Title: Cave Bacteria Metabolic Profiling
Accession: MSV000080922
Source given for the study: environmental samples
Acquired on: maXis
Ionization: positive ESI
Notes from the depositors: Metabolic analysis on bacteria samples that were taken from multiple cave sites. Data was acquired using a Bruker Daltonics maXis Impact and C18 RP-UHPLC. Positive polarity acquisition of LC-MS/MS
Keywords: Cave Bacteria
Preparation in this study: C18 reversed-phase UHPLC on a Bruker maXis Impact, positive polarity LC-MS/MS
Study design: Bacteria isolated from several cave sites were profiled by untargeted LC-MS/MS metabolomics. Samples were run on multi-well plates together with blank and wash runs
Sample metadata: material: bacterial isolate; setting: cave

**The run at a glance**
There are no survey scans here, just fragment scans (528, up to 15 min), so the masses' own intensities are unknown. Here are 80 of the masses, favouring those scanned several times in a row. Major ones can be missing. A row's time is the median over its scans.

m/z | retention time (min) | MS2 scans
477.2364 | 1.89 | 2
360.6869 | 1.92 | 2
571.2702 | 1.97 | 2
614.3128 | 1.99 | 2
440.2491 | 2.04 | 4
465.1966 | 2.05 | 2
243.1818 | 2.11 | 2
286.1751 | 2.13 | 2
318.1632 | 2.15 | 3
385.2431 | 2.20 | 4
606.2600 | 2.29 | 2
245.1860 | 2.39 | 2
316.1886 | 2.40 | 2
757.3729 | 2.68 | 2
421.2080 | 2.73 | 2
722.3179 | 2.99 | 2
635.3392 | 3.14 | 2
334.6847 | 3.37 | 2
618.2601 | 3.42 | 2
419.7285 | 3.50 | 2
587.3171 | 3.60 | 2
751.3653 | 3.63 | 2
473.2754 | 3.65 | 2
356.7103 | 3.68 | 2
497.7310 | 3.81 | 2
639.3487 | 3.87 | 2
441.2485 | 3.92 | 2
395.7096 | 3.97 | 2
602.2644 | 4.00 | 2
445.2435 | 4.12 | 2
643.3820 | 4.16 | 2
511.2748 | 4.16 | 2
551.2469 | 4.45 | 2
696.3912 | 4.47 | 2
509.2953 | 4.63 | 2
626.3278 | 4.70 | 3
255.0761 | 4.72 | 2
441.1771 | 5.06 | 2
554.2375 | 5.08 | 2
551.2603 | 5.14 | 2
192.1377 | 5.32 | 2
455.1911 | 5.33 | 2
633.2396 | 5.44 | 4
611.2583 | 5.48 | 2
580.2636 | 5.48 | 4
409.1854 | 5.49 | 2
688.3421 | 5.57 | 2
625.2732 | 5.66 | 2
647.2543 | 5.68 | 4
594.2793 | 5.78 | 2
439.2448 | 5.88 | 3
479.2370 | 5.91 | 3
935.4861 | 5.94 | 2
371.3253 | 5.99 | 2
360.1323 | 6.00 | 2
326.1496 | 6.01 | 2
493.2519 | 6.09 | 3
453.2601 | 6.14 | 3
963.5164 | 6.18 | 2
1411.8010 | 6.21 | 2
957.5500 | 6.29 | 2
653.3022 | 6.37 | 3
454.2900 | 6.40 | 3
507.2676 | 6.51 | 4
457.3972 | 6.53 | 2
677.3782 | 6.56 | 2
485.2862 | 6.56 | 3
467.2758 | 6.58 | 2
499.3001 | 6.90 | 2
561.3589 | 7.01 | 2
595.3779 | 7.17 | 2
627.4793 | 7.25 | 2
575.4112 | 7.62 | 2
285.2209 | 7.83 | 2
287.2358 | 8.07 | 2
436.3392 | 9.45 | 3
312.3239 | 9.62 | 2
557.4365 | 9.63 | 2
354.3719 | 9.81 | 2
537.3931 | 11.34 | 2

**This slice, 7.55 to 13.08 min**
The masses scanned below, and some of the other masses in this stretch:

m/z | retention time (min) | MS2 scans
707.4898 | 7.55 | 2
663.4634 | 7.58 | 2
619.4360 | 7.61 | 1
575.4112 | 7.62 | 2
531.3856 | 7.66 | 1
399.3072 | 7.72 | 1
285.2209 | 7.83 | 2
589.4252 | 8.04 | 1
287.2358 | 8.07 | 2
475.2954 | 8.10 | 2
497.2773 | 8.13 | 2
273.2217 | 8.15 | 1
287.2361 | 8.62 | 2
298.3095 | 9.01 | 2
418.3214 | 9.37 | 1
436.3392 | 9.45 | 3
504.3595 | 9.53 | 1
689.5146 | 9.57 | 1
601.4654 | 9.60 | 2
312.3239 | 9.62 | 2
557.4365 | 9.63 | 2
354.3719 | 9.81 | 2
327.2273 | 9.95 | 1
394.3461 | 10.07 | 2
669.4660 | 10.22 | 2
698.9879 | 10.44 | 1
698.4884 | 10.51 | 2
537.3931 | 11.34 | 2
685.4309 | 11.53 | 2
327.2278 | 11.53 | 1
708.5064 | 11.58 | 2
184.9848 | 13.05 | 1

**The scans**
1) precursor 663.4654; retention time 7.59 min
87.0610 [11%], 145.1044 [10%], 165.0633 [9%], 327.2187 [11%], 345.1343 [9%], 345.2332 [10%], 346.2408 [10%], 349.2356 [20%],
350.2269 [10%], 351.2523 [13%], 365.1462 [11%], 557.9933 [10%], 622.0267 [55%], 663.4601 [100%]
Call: Ion formula probably C33H68NaO11+. This ion alone may not settle the call.

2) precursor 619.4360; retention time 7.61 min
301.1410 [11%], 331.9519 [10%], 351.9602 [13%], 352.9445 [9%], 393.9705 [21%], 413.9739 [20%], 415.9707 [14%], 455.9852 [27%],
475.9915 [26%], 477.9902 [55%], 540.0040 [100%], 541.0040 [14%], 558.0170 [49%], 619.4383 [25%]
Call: Ion formula probably C31H64NaO10+. This ion alone may not settle the call. Some main peaks are unassigned, so the spectrum may be mixed.

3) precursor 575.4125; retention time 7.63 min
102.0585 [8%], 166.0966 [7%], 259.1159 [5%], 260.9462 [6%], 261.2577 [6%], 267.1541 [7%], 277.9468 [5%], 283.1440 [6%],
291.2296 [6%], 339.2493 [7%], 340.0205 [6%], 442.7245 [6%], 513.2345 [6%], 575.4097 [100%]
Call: Ion formula probably C29H60NaO9+. This ion alone may not settle the call.

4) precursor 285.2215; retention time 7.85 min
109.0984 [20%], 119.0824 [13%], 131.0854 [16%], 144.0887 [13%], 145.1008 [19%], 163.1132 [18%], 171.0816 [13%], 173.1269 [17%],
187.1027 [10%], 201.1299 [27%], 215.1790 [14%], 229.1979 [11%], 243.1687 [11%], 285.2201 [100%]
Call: Ion formula probably C20H29O+.

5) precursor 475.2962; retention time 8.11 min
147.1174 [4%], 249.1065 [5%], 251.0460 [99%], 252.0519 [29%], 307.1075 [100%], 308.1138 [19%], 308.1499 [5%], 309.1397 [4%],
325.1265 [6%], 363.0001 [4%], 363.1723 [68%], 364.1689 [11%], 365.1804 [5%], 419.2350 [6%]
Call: Ion C28H44O4P+, likely [M+H]+ of C28H43O4P; structure open. (p = 0.86). Likely class: Organic phosphoric acids and derivatives.
Annotated peaks:
- 147.1174: C11H15+
- 251.0460: C12H12O4P+
- 307.1075: C16H20O4P+
- 363.1723: C20H28O4P+
- 419.2350: C24H36O4P+ loss of C4H8

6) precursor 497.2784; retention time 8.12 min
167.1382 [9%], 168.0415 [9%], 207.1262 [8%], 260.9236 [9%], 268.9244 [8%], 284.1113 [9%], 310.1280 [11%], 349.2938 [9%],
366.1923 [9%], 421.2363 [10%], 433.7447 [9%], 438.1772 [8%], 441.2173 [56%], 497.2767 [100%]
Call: Elutes with scan 5, and together they fit one molecule, C28H43O4P, as [M+H]+ there and [M+Na]+ here. So this ion is probably C28H43NaO4P+.

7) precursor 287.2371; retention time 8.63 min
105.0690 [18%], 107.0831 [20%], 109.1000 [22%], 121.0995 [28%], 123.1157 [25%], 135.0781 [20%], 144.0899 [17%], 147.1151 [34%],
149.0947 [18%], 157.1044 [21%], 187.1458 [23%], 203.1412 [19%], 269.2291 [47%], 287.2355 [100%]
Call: Composition C20H31O+; not identified further.

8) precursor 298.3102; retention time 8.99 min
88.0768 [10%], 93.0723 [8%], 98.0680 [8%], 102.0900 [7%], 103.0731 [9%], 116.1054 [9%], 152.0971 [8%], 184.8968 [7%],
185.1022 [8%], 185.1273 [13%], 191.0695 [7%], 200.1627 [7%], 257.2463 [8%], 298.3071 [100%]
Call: Ion formula probably C19H40NO+.

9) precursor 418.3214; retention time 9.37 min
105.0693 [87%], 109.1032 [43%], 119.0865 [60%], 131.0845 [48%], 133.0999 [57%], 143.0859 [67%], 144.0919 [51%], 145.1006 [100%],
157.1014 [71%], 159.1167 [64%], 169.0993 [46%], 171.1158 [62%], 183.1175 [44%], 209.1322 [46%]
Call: Ranked ion formulas (unconfirmed): C28H40N3+ 0.21.

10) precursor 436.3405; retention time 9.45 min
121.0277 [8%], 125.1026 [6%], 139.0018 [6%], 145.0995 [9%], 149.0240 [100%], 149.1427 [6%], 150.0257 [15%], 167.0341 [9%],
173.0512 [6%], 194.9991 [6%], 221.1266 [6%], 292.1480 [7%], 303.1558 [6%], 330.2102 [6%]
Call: Ion formula probably C26H46NO4+. (p = 0.60). Likely class: Benzene and substituted derivatives.
Annotated peaks:
- 121.0277: C7H5O2+
- 145.0995: C11H13+
- 149.0240: C8H5O3+
- 167.0341: C8H7O4+

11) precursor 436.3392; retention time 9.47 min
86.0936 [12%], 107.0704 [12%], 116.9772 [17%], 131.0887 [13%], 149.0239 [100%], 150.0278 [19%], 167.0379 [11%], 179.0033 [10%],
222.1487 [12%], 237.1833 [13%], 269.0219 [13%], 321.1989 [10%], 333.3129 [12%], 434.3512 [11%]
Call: Ion formula probably C26H46NO4+. A better scan would help confirm this. (p = 0.84).
Structure candidates for C26H42O4 [M+NH4]+, most likely first:
- 0.13 Diisononyl phthalate, CC(C)CCCCCCOC(=O)c1ccccc1C(=O)OCCCCCCC(C)C
- 0.05 Octyl decyl phthalate, CCCCCCCCCCOC(=O)c1ccccc1C(=O)OCCCCCCCC
- 0.05 Dinonyl phthalate, CCCCCCCCCOC(=O)c1ccccc1C(=O)OCCCCCCCCC
- 0.77 not listed
Annotated peaks:
- 107.0704: C4H11O3+
- 149.0239: C8H5O3+
- 222.1487: C13H20NO2+
- 237.1833: C15H25O2+
- 333.3129: C23H41O+

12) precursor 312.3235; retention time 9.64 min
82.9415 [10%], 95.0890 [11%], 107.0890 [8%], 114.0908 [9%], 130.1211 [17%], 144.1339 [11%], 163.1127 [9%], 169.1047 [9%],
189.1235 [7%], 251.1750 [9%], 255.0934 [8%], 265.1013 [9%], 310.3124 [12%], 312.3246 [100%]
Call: Ion formula probably C20H42NO+. A better scan would help confirm this.

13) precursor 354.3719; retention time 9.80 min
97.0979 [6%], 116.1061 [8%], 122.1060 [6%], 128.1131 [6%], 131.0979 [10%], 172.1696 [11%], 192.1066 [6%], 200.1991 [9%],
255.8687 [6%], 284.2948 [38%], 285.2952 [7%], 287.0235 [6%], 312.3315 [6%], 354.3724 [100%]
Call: Ion C23H48NO+, likely [M+H]+ of C23H47NO; structure open.

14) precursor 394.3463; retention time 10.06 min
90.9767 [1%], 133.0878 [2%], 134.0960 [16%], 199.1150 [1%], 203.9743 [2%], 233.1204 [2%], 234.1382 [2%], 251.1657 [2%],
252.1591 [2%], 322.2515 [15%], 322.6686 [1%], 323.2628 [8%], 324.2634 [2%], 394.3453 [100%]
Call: [M+H]+ of C28H43N; best candidate, uncertain: DODPA, CC(C)(C)CC(C)(C)c1ccc(Nc2ccc(C(C)(C)CC(C)(C)C)cc2)cc1. (p = 0.52). Likely class: Benzene and substituted derivatives.
Structure candidates for C28H43N [M+H]+, most likely first:
- 0.52 DODPA, CC(C)(C)CC(C)(C)c1ccc(Nc2ccc(C(C)(C)CC(C)(C)C)cc2)cc1
- 0.05 CCC(C)CC(C)(C)c1ccc(Nc2ccc(C(C)(C)CC(C)(C)C)cc2)cc1
- 0.43 not listed
Annotated peaks:
- 134.0960: C9H12N+
- 322.2515: C23H32N+ loss of C5H12
- 394.3453: precursor

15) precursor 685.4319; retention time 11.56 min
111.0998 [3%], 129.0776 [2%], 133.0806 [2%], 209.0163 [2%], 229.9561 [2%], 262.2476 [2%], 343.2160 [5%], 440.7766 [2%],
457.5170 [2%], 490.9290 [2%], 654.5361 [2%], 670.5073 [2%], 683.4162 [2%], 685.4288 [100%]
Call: Composition C42H63NaO4P+; not identified further. This ion alone may not settle the call.

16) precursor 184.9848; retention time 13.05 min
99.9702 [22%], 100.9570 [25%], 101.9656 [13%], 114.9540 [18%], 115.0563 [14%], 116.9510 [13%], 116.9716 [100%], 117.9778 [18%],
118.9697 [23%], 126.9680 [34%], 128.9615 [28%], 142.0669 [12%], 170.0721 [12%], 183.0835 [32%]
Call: Likely inorganic or metal-containing ion. (p = 0.80)

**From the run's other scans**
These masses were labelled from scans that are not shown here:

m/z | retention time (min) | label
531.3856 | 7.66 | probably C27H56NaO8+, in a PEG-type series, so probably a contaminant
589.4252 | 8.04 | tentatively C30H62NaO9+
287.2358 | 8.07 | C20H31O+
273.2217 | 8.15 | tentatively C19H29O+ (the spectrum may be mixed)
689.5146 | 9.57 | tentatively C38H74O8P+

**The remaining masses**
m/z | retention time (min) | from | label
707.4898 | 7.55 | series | likely a PEG-type polymer or detergent, in a series 44.026 Da apart in neutral mass
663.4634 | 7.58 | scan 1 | tentatively C33H68NaO11+, in a PEG-type series, so probably a contaminant
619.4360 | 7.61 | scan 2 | tentatively C31H64NaO10+ (the spectrum may be mixed), in a PEG-type series, so probably a contaminant
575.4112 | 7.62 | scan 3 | tentatively C29H60NaO9+, in a PEG-type series, so probably a contaminant
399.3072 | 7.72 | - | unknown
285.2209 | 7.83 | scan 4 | tentatively C20H29O+
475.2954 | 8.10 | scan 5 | probably C28H43O4P [M+H]+
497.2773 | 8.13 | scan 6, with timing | probably [M+Na]+ of the molecule that gives 475.2954 (C28H43O4P)
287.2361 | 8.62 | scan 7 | probably C20H31O+
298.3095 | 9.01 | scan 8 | tentatively C19H40NO+
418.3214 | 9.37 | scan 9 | unknown
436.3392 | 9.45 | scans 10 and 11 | tentatively C26H46NO4+
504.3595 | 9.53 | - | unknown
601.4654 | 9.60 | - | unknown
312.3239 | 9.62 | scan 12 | tentatively C20H42NO+
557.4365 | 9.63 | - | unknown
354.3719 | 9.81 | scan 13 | probably C23H47NO [M+H]+
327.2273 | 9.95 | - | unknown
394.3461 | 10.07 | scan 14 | tentatively DODPA, C28H43N [M+H]+, usually a lab contaminant
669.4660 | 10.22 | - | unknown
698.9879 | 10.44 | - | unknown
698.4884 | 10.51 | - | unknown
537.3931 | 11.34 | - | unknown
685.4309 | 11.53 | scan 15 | probably C42H63NaO4P+
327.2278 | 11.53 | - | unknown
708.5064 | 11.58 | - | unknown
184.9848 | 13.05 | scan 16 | probably an inorganic or metal-containing ion

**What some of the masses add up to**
- At 8.10 min, 2 masses probably come from one molecule, C28H43O4P: 475.2954 [M+H]+ and 497.2773 [M+Na]+.